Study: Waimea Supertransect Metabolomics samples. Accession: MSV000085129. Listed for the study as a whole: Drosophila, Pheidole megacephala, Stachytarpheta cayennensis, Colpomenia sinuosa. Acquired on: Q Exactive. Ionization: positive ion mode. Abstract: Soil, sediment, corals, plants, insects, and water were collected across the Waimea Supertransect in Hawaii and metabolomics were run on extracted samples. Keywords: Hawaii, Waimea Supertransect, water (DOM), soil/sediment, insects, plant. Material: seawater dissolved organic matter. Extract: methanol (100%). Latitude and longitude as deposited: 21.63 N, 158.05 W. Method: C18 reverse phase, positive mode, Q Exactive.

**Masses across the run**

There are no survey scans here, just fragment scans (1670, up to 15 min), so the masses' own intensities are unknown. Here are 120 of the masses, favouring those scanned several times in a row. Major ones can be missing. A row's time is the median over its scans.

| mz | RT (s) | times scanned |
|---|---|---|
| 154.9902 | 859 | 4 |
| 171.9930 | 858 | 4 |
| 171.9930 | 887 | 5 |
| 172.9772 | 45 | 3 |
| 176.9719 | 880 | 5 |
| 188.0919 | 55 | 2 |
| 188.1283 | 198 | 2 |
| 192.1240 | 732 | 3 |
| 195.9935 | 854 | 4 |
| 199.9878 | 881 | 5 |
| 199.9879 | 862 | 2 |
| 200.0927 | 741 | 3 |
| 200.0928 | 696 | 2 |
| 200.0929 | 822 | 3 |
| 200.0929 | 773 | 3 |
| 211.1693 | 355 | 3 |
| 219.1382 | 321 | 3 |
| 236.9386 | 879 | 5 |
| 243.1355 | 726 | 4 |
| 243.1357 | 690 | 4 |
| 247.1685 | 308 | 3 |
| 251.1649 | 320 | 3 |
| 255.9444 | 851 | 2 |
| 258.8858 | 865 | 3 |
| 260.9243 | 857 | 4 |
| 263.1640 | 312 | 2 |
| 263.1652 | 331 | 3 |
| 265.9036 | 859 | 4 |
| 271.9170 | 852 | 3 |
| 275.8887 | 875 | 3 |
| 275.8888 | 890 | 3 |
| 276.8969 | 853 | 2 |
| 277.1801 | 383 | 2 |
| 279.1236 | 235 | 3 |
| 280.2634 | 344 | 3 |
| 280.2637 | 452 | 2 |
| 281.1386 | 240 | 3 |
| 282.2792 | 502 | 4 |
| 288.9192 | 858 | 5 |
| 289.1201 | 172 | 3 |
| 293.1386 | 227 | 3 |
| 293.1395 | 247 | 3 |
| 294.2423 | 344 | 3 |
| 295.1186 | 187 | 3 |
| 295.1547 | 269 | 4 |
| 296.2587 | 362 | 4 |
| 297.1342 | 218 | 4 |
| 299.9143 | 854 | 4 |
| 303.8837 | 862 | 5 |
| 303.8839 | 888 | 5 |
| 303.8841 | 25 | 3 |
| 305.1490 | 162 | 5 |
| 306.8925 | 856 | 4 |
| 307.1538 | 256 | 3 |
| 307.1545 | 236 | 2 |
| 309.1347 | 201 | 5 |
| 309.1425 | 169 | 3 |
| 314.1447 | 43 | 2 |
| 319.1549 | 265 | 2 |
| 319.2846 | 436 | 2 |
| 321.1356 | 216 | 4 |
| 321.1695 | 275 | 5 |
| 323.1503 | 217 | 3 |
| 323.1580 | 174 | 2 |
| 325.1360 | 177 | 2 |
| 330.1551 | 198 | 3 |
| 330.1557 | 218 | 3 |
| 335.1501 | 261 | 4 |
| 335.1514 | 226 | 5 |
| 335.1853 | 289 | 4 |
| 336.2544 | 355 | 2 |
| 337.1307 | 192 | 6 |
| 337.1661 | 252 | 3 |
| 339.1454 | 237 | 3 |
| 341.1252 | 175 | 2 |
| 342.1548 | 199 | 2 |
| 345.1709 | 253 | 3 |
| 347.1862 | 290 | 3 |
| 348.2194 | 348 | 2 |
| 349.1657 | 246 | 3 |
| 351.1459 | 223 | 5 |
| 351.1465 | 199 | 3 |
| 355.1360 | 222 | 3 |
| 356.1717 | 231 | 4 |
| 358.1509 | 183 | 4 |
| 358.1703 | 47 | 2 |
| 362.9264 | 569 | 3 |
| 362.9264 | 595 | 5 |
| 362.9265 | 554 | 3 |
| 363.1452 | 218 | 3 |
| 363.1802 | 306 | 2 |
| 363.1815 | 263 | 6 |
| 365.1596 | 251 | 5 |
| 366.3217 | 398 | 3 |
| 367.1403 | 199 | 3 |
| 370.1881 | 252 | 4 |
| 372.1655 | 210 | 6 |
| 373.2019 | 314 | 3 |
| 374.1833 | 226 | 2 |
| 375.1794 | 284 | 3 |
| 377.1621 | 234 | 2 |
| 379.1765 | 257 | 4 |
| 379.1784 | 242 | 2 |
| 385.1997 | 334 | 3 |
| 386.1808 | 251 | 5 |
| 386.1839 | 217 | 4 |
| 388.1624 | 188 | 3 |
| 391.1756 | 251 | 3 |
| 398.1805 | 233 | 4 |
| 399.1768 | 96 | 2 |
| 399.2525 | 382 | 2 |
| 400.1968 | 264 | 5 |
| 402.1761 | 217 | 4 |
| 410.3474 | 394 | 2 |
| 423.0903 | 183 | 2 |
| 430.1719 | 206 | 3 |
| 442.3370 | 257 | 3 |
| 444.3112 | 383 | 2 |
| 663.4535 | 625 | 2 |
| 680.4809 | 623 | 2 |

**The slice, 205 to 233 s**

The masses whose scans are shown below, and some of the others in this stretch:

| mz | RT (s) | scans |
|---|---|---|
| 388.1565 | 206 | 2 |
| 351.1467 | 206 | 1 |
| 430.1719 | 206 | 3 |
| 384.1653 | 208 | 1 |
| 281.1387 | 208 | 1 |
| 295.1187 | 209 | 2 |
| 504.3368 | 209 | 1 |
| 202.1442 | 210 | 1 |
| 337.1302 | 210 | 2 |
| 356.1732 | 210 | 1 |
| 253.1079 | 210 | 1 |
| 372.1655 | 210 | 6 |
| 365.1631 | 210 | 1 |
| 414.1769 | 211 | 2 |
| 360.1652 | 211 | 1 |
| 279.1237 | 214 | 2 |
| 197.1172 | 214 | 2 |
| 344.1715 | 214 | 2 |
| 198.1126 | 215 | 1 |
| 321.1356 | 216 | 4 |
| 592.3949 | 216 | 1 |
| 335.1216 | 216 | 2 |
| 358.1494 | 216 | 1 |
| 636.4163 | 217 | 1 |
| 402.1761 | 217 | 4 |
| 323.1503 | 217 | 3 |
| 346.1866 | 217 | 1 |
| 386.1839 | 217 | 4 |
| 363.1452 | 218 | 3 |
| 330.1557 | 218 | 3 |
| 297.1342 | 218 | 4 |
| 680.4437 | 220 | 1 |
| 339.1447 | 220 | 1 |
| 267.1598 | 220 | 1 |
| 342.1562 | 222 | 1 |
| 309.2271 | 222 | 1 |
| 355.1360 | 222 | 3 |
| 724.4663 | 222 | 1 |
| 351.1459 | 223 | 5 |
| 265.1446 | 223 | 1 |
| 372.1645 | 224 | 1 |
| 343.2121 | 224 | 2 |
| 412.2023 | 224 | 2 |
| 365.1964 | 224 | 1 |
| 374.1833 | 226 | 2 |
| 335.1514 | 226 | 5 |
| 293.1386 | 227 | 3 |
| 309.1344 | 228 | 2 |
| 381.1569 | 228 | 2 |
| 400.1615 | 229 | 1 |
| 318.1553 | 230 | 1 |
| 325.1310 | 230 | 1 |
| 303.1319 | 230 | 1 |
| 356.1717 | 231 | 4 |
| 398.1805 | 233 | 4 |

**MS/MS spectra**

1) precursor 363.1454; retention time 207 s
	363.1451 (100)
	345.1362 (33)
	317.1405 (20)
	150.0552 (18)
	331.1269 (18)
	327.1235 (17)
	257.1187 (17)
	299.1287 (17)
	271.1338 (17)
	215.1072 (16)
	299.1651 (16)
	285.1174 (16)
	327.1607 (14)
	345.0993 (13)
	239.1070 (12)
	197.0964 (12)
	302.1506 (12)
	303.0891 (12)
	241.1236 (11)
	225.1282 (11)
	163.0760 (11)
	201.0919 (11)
Likely formula C19H22O7 ([M+H]+, ion C19H23O7+).
Structure candidates for C19H22O7 [M+H]+, most likely first: 0.16 Nagilactone C, CC(C)c1oc(=O)cc2c1C(O)C1OC(=O)C3(C)C(O)C4OC4C2(C)C13; 0.05 Shinjulactone B, CC1=CC(=O)OC1C1(C)CC2OC(=O)CC3C(C)C(=O)C(O)=C1C23CO; 0.04 CC(C)c1oc(=O)cc2c1C(O)C1OC(=O)C3(C)CC(=O)C(O)C2(C)C13; 0.75 something else
Fragment ions: 163.0760 = C10H11O2+; 197.0964 = C14H13O+; 201.0919 = C13H13O2+; 215.1072 = C14H15O2+; 225.1282 = C16H17O+; 239.1070 = C16H15O2+; 241.1236 = C16H17O2+; 257.1187 = C16H17O3+; 271.1338 = C17H19O3+; 299.1287 = C18H19O4+; 302.1506 = C18H22O4+•; 303.0891 = C16H15O6+; 317.1405 = C18H21O5+; 327.1235 = C19H19O5+; 345.1362 = C19H21O6+; 363.1451 = precursor

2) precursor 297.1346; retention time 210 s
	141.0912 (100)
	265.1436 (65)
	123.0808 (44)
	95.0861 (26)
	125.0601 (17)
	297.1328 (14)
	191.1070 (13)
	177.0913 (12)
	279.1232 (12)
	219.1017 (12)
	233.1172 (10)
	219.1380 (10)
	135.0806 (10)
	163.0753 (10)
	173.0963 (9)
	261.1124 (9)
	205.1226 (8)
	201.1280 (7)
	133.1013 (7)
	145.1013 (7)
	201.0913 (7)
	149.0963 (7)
Tentative composition C15H21O6+.
Structure candidates, most likely first: 0.19 Cyclocalopin A, CC1=CCC2(C(O)C1=O)C1C(C)COC(=O)C1OC2(C)O as [M+H]+; 0.03 CC1CC(O)C23OC4(O)CC12C(O)C(=O)OCC3(C)C4(C)O as [M+H-H2O]+; 0.78 something else
Fragment ions: 95.0861 = C7H11+; 123.0808 = C8H11O+; 125.0601 = C7H9O2+; 133.1013 = C10H13+; 135.0806 = C9H11O+; 141.0912 = C8H13O2+; 145.1013 = C11H13+; 149.0963 = C10H13O+; 163.0753 = C10H11O2+; 173.0963 = C12H13O+; 177.0913 = C11H13O2+; 191.1070 = C12H15O2+; 201.0913 = C13H13O2+; 201.1280 = C14H17O+; 205.1226 = C13H17O2+; 219.1017 = C13H15O3+; 219.1380 = C14H19O2+; 233.1172 = C14H17O3+; 261.1124 = C15H17O4+; 279.1232 = C15H19O5+; 297.1328 = precursor

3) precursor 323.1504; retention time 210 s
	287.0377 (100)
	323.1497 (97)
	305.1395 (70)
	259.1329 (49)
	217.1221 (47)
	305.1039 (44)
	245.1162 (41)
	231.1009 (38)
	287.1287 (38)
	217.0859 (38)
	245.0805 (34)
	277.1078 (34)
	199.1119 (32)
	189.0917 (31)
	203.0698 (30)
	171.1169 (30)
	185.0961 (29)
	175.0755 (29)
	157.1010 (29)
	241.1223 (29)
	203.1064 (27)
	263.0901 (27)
Likely formula C17H22O6 ([M+H]+, ion C17H23O6+).
Fragment ions: 157.1010 = C12H13+; 171.1169 = C13H15+; 175.0755 = C11H11O2+; 185.0961 = C13H13O+; 189.0917 = C12H13O2+; 199.1119 = C14H15O+; 203.0698 = C12H11O3+; 203.1064 = C13H15O2+; 217.0859 = C13H13O3+; 217.1221 = C14H17O2+; 231.1009 = C14H15O3+; 241.1223 = C16H17O2+; 245.0805 = C14H13O4+; 259.1329 = C16H19O3+; 277.1078 = C15H17O5+; 287.1287 = C17H19O4+; 305.1395 = C17H21O5+; 323.1497 = precursor

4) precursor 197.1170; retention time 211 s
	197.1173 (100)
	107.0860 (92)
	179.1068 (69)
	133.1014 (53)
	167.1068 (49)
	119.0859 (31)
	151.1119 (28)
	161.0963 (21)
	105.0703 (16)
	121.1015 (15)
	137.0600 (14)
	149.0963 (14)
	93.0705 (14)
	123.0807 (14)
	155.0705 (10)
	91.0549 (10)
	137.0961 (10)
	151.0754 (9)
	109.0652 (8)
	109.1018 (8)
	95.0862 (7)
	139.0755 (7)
Likely formula C11H16O3 ([M+H]+, ion C11H17O3+).
Fragment ions: 91.0549 = C7H7+; 93.0705 = C7H9+; 95.0862 = C7H11+; 105.0703 = C8H9+; 107.0860 = C8H11+; 109.0652 = C7H9O+; 109.1018 = C8H13+; 119.0859 = C9H11+; 121.1015 = C9H13+; 123.0807 = C8H11O+; 133.1014 = C10H13+; 137.0600 = C8H9O2+; 137.0961 = C9H13O+; 139.0755 = C8H11O2+; 149.0963 = C10H13O+; 151.0754 = C9H11O2+; 151.1119 = C10H15O+; 155.0705 = C8H11O3+; 161.0963 = C11H13O+; 167.1068 = C10H15O2+; 179.1068 = C11H15O2+; 197.1173 = precursor

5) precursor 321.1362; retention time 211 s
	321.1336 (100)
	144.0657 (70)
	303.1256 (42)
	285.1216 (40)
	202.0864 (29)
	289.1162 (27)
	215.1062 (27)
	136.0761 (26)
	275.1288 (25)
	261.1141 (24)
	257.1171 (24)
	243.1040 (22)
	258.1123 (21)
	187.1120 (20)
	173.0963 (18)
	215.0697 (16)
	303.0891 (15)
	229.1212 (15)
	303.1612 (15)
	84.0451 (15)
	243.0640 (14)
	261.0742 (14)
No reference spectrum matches. No formula scored well. Mass differences fit H2O to 303.1256. Low-mass fragments fit 84.0451 C4H6NO+. Possible markers: 84.0451 (glutamate or glutamine fragment).

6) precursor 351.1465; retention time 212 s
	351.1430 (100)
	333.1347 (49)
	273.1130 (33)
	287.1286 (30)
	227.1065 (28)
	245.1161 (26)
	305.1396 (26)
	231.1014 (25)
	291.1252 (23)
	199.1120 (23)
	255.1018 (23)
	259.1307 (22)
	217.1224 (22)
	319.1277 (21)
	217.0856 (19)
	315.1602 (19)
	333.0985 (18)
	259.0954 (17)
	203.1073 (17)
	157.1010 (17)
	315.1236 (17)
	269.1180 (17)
Likely formula C18H22O7 ([M+H]+, ion C18H23O7+). A better scan would help confirm this.
Structure candidates for C18H22O7 [M+H]+, most likely first: 0.07 CCc1oc(=O)cc2c1CC1OC(=O)C3(C)C(O)C(O)C(O)C2(C)C13; 0.03 CC1C(=O)OC2CC34C5CC(C(C)(C)C)C3C(=O)OC4(C(=O)O5)C21O; 0.90 something else
Fragment ions: 157.1010 = C12H13+; 199.1120 = C14H15O+; 203.1073 = C13H15O2+; 217.0856 = C13H13O3+; 217.1224 = C14H17O2+; 227.1065 = C15H15O2+; 231.1014 = C14H15O3+; 255.1018 = C16H15O3+; 269.1180 = C17H17O3+; 273.1130 = C16H17O4+; 287.1286 = C17H19O4+; 291.1252 = C16H19O5+; 305.1396 = C17H21O5+; 315.1236 = C18H19O5+; 333.1347 = C18H21O6+; 351.1430 = precursor

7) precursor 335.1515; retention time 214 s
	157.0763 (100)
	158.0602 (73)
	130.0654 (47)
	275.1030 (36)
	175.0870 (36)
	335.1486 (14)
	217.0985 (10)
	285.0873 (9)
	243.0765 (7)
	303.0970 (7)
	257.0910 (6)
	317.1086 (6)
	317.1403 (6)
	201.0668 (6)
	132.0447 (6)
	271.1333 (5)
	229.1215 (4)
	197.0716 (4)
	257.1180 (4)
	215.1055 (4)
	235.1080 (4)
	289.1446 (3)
Probably not a sample metabolite as such: calcium adduct ion, CaC15H25N3O3+.

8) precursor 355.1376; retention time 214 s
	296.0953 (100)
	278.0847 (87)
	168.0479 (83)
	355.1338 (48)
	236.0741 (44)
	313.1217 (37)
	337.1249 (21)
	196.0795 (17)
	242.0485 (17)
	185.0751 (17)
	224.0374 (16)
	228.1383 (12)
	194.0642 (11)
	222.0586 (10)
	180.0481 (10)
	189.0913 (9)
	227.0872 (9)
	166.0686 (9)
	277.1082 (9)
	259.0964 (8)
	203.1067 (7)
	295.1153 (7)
Tentative composition C17H23O8+. A better scan would help confirm this. Much of the strong signal is not assigned to this ion.

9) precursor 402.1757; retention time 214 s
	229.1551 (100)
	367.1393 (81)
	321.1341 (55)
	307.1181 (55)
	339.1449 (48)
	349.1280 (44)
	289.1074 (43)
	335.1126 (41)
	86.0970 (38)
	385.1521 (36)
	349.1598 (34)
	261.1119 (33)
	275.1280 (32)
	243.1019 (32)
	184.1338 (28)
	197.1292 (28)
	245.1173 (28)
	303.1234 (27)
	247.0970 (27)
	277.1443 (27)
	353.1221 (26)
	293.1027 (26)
Ion formula C18H28NO9+; adduct and structure open.
Fragment ions: 184.1338 = C10H18NO2+; 243.1019 = C15H15O3+; 245.1173 = C15H17O3+; 261.1119 = C15H17O4+; 275.1280 = C16H19O4+; 277.1443 = C16H21O4+; 289.1074 = C16H17O5+; 293.1027 = C15H17O6+; 303.1234 = C17H19O5+; 307.1181 = C16H19O6+; 321.1341 = C17H21O6+; 335.1126 = C17H19O7+; 339.1449 = C17H23O7+; 349.1280 = C18H21O7+; 353.1221 = C17H21O8+; 367.1393 = C18H23O8+; 385.1521 = C18H25O9+

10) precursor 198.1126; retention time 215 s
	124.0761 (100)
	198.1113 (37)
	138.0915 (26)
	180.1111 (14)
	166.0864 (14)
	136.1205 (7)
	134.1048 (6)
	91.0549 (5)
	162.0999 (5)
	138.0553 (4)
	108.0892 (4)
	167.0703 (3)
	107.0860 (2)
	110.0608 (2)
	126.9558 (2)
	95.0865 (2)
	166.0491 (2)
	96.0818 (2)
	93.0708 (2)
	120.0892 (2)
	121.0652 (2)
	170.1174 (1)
Likely formula C10H15NO3 ([M+H]+, ion C10H16NO3+).
Fragment ions: 91.0549 = C7H7+; 124.0761 = C7H10NO+; 138.0915 = C8H12NO+; 166.0864 = C9H12NO2+; 198.1113 = precursor

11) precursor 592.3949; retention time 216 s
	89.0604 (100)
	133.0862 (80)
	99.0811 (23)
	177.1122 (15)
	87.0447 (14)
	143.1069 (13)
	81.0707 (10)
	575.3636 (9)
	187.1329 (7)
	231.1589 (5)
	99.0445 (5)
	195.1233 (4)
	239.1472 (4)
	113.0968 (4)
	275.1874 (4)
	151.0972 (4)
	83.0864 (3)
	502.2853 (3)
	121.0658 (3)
Likely formula C26H54O13 ([M+NH4]+, ion C26H58NO13+). Class: Organooxygen compounds.
Fragment ions: 81.0707 = C6H9+; 87.0447 = C4H7O2+; 89.0604 = C4H9O2+; 99.0445 = C5H7O2+; 99.0811 = C6H11O+; 133.0862 = C6H13O3+; 143.1069 = C8H15O2+; 177.1122 = C8H17O4+; 187.1329 = C10H19O3+; 195.1233 = C8H19O5+; 231.1589 = C12H23O4+; 575.3636 = C26H55O13+

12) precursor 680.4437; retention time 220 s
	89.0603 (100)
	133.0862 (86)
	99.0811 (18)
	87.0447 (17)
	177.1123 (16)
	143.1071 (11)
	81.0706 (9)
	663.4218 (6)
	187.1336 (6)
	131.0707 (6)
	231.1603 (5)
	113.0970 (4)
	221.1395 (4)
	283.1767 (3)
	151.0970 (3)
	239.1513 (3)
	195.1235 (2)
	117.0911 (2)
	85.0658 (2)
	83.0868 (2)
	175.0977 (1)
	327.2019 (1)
[M+NH4]+ of C30H62O15; a weak lead is OCCOCCOCCOCCOCCOCCOCCCCOCCOCCOCCOCCOCCOCCOCCO or something close to it. Class: Organooxygen compounds.
Fragment ions: 81.0706 = C6H9+; 87.0447 = C4H7O2+; 89.0603 = C4H9O2+; 99.0811 = C6H11O+; 113.0970 = C7H13O+; 131.0707 = C6H11O3+; 133.0862 = C6H13O3+; 143.1071 = C8H15O2+; 177.1123 = C8H17O4+; 187.1336 = C10H19O3+; 231.1603 = C12H23O4+; 663.4218 = C30H63O15+

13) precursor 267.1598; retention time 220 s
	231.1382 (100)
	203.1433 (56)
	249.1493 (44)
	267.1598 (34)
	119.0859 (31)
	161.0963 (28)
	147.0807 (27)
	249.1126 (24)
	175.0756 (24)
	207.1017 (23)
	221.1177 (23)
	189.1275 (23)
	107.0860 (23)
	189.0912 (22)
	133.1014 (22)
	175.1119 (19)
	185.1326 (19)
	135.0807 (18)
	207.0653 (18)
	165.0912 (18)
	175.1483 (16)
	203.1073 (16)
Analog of Terrecyclic Acid (C=C1C(=O)CC2C3CCC(C(=O)O)C12CC3(C)C); mass difference +18.0106, +H2O. (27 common, 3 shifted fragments) That gives C15H23O4+. Treat the relationship as a lead only.
Fragment ions: 107.0860 = C8H11+; 119.0859 = C9H11+; 133.1014 = C10H13+; 147.0807 = C10H11O+; 161.0963 = C11H13O+; 165.0912 = C10H13O2+; 175.1119 = C12H15O+; 175.1483 = C13H19+; 185.1326 = C14H17+; 189.1275 = C13H17O+; 203.1433 = C14H19O+; 231.1382 = C15H19O2+; 249.1493 = C15H21O3+; 267.1598 = precursor

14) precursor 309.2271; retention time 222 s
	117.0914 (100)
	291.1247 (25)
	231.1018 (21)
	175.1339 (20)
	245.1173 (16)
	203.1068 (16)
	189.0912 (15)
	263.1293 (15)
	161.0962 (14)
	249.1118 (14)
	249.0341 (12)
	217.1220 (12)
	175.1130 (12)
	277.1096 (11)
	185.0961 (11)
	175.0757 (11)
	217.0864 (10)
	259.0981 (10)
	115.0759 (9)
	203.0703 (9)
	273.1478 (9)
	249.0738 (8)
[M+H]+ of C15H32O6; a weak lead is PPG (5), CC(O)COC(C)COC(C)COC(C)COC(C)CO or something close to it. Much of the strong signal is not assigned to this ion.

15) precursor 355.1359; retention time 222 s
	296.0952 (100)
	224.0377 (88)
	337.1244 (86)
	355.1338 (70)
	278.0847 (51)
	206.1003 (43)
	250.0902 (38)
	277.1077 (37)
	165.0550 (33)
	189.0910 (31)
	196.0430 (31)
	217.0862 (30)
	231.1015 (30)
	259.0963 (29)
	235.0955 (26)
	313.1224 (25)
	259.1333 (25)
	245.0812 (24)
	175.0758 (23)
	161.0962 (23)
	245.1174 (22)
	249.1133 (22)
Probably not a sample metabolite as such: calcium adduct ion, CaC15H27N2O3S+.

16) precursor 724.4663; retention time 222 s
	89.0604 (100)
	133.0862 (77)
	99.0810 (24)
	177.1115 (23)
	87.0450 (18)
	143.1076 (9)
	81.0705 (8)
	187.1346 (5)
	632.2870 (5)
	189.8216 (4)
Likely formula C32H66O16 ([M+NH4]+, ion C32H70NO16+). Class: Organooxygen compounds.
Fragment ions: 81.0705 = C6H9+; 87.0450 = C4H7O2+; 89.0604 = C4H9O2+; 99.0810 = C6H11O+; 133.0862 = C6H13O3+; 143.1076 = C8H15O2+; 187.1346 = C10H19O3+

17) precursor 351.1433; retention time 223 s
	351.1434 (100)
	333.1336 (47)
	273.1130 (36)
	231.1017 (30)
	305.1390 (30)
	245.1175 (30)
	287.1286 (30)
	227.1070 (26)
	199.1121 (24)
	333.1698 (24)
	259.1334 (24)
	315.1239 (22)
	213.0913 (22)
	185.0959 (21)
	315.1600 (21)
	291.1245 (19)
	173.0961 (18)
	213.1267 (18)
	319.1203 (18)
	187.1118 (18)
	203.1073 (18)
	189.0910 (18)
Likely formula C18H22O7 ([M+H]+, ion C18H23O7+).
Fragment ions: 173.0961 = C12H13O+; 185.0959 = C13H13O+; 187.1118 = C13H15O+; 189.0910 = C12H13O2+; 199.1121 = C14H15O+; 203.1073 = C13H15O2+; 213.0913 = C14H13O2+; 227.1070 = C15H15O2+; 231.1017 = C14H15O3+; 245.1175 = C15H17O3+; 259.1334 = C16H19O3+; 273.1130 = C16H17O4+; 287.1286 = C17H19O4+; 291.1245 = C16H19O5+; 305.1390 = C17H21O5+; 315.1239 = C18H19O5+; 319.1203 = C17H19O6+; 333.1336 = C18H21O6+; 351.1434 = precursor

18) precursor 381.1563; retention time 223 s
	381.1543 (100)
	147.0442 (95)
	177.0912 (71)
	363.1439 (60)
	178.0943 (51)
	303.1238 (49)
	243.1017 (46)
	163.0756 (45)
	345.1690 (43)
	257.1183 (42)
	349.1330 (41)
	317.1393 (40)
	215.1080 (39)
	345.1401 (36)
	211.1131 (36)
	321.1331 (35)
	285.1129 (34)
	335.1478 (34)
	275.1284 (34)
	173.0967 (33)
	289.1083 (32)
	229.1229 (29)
Tentative composition C19H25O8+.
Fragment ions: 147.0442 = C9H7O2+; 163.0756 = C10H11O2+; 173.0967 = C12H13O+; 177.0912 = C11H13O2+; 211.1131 = C15H15O+; 215.1080 = C14H15O2+; 229.1229 = C15H17O2+; 243.1017 = C15H15O3+; 257.1183 = C16H17O3+; 275.1284 = C16H19O4+; 285.1129 = C17H17O4+; 289.1083 = C16H17O5+; 303.1238 = C17H19O5+; 317.1393 = C18H21O5+; 321.1331 = C17H21O6+; 363.1439 = C19H23O7+; 381.1543 = precursor

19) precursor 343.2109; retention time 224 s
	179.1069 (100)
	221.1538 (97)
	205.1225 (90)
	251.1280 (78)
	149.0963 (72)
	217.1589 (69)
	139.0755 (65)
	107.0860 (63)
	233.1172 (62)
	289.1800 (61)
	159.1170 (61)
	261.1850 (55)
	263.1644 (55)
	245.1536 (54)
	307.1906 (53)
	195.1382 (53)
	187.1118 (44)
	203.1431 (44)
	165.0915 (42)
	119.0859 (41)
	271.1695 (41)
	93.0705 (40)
Likely formula C18H30O6 ([M+H]+, ion C18H31O6+).
Fragment ions: 93.0705 = C7H9+; 107.0860 = C8H11+; 119.0859 = C9H11+; 139.0755 = C8H11O2+; 149.0963 = C10H13O+; 159.1170 = C12H15+; 165.0915 = C10H13O2+; 179.1069 = C11H15O2+; 187.1118 = C13H15O+; 195.1382 = C12H19O2+; 217.1589 = C15H21O+; 221.1538 = C14H21O2+; 245.1536 = C16H21O2+; 261.1850 = C17H25O2+; 263.1644 = C16H23O3+; 271.1695 = C18H23O2+; 289.1800 = C18H25O3+; 307.1906 = C18H27O4+

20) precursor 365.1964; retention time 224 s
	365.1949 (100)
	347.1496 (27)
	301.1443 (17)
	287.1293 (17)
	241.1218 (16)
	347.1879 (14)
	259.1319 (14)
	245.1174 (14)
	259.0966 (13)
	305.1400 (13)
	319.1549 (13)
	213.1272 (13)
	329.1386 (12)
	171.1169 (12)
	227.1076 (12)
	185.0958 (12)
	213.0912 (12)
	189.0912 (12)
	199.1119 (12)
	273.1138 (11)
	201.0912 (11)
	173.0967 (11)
Elutes with scan 19, and the two masses fit one molecule, C18H30O6, as [M+H]+ there and [M+Na]+ here. Going by this scan only: Ion formula C20H29O6+; adduct and structure open.
Fragment ions: 171.1169 = C13H15+; 173.0967 = C12H13O+; 185.0958 = C13H13O+; 189.0912 = C12H13O2+; 199.1119 = C14H15O+; 201.0912 = C13H13O2+; 213.1272 = C15H17O+; 245.1174 = C15H17O3+; 287.1293 = C17H19O4+; 301.1443 = C18H21O4+; 305.1400 = C17H21O5+; 319.1549 = C18H23O5+; 347.1879 = C20H27O5+; 365.1949 = precursor

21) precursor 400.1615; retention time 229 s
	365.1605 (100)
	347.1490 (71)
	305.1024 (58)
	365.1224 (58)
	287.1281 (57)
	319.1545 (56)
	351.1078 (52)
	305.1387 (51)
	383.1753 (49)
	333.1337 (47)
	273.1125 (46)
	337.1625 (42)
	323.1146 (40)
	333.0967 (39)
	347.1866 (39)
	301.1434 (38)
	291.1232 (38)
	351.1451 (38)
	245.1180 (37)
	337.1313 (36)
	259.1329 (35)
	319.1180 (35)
Likely formula C18H22O9 ([M+NH4]+, ion C18H26NO9+).
Fragment ions: 245.1180 = C15H17O3+; 259.1329 = C16H19O3+; 273.1125 = C16H17O4+; 287.1281 = C17H19O4+; 291.1232 = C16H19O5+; 305.1024 = C16H17O6+; 305.1387 = C17H21O5+; 319.1180 = C17H19O6+; 323.1146 = C16H19O7+; 333.0967 = C17H17O7+; 337.1313 = C17H21O7+; 351.1078 = C17H19O8+; 365.1224 = C18H21O8+

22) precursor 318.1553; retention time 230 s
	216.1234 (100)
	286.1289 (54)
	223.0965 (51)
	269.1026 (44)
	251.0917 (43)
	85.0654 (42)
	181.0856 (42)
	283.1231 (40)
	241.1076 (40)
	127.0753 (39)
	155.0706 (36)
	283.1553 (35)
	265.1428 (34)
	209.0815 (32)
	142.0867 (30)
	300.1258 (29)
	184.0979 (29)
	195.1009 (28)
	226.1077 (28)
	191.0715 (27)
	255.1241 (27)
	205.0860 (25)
Tentative composition C14H24NO7+.
Fragment ions: 85.0654 = C5H9O+; 127.0753 = C7H11O2+; 142.0867 = C7H12NO2+; 155.0706 = C8H11O3+; 181.0856 = C10H13O3+; 184.0979 = C9H14NO3+; 191.0715 = C11H11O3+; 205.0860 = C12H13O3+; 209.0815 = C11H13O4+; 216.1234 = C10H18NO4+; 223.0965 = C12H15O4+; 226.1077 = C11H16NO4+; 241.1076 = C12H17O5+; 251.0917 = C13H15O5+; 255.1241 = C13H19O5+; 269.1026 = C13H17O6+; 286.1289 = C13H20NO6+

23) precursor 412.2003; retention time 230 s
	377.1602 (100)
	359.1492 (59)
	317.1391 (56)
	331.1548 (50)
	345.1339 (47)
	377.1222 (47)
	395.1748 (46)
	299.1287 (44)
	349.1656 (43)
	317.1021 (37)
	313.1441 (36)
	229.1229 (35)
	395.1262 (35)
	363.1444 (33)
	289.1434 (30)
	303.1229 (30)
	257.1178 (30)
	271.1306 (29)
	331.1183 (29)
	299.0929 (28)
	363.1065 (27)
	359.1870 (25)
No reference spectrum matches. No formula scored well. Mass differences fit NH3 to 395.1748.

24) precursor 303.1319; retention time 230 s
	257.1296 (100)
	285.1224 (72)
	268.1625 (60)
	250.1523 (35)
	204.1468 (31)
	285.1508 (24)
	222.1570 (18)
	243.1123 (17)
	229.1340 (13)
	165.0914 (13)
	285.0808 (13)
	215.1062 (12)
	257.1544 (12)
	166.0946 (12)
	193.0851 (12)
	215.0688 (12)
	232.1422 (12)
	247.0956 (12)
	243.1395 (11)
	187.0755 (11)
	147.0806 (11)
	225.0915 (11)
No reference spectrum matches. No formula scored well. Mass differences fit H2O to 285.1224, C2H4O2 to 243.1123.

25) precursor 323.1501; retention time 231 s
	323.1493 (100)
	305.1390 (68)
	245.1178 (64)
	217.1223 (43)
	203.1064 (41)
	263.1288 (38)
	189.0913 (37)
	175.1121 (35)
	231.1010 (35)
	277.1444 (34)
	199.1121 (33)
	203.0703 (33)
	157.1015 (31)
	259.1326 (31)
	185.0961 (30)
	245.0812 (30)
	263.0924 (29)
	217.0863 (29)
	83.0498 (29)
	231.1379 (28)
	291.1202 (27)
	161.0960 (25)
Likely formula C17H22O6 ([M+H]+, ion C17H23O6+).
Fragment ions: 83.0498 = C5H7O+; 157.1015 = C12H13+; 161.0960 = C11H13O+; 175.1121 = C12H15O+; 185.0961 = C13H13O+; 189.0913 = C12H13O2+; 199.1121 = C14H15O+; 203.0703 = C12H11O3+; 203.1064 = C13H15O2+; 217.0863 = C13H13O3+; 217.1223 = C14H17O2+; 231.1010 = C14H15O3+; 231.1379 = C15H19O2+; 245.0812 = C14H13O4+; 245.1178 = C15H17O3+; 259.1326 = C16H19O3+; 263.0924 = C14H15O5+; 263.1288 = C15H19O4+; 277.1444 = C16H21O4+; 305.1390 = C17H21O5+; 323.1493 = precursor

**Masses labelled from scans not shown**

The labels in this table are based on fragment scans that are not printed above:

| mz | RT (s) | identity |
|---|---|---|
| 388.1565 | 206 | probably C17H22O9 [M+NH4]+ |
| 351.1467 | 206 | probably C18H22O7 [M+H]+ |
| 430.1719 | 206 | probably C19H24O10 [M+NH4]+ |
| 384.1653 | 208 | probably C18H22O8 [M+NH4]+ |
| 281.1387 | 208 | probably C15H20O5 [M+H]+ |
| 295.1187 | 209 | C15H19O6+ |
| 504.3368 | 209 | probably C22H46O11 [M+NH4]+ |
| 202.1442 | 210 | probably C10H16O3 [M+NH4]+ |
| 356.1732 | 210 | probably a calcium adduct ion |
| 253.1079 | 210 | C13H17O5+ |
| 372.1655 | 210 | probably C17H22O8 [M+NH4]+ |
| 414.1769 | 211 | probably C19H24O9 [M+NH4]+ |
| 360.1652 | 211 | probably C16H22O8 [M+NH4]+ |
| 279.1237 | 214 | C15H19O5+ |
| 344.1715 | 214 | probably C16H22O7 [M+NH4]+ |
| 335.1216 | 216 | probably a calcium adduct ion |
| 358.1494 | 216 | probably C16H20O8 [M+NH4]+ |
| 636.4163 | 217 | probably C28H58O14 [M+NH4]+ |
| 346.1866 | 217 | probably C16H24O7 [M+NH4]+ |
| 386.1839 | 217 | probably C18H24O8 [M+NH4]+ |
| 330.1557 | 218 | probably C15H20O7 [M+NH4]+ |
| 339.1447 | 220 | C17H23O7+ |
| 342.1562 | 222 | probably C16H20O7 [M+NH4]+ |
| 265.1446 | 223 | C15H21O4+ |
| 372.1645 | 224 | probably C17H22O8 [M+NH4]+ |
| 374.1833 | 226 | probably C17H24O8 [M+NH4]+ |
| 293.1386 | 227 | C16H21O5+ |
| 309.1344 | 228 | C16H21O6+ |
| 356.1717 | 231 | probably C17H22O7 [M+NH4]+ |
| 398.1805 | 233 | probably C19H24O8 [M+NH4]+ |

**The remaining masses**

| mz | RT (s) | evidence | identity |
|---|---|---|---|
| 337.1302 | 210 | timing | probably [M+H-H2O]+ of the molecule that gives 372.1655 (C17H22O8) |
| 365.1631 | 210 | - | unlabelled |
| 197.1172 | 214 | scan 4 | probably C11H16O3 [M+H]+ |
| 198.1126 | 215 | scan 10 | probably C10H15NO3 [M+H]+ |
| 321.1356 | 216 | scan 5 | unlabelled |
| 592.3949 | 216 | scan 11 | probably C26H54O13 [M+NH4]+ |
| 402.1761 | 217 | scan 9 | C18H28NO9+ |
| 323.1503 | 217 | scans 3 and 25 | probably C17H22O6 [M+H]+ |
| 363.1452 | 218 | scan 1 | probably C19H22O7 [M+H]+ |
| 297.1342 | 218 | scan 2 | tentatively C15H21O6+ |
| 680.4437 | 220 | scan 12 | tentatively OCCOCCOCCOCCOCCOCCOCCCCOCCOCCOCCOCCOCCOCCOCCO or an isomer, C30H62O15 [M+NH4]+, usually a lab contaminant |
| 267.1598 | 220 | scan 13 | C15H23O4+ |
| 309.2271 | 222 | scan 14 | tentatively PPG (5) or an isomer, C15H32O6 [M+H]+ (the spectrum may be mixed), usually a lab contaminant |
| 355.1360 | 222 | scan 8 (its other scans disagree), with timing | probably [M+H]+ of the molecule that gives 372.1645 (C17H22O8) |
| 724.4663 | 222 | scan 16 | probably C32H66O16 [M+NH4]+ |
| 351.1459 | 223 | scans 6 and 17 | probably C18H22O7 [M+H]+ |
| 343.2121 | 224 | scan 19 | probably C18H30O6 [M+H]+ |
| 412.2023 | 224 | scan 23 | unlabelled |
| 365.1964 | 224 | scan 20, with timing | C20H29O6+, though it may just be [M+Na]+ of the molecule that gives 343.2121 (C18H30O6) |
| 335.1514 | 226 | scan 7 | probably a calcium adduct ion |
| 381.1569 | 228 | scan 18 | tentatively C19H25O8+ |
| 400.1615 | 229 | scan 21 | probably C18H22O9 [M+NH4]+ |
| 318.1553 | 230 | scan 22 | tentatively C14H24NO7+ |
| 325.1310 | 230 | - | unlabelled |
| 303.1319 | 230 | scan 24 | unlabelled |

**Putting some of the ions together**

- At 210 s, 2 masses probably come from one molecule, C17H22O8: 372.1655 [M+NH4]+ and 337.1302 [M+H-H2O]+.
- At 224 s, 2 masses probably come from one molecule, C17H22O8: 372.1645 [M+NH4]+ and 355.1360 [M+H]+.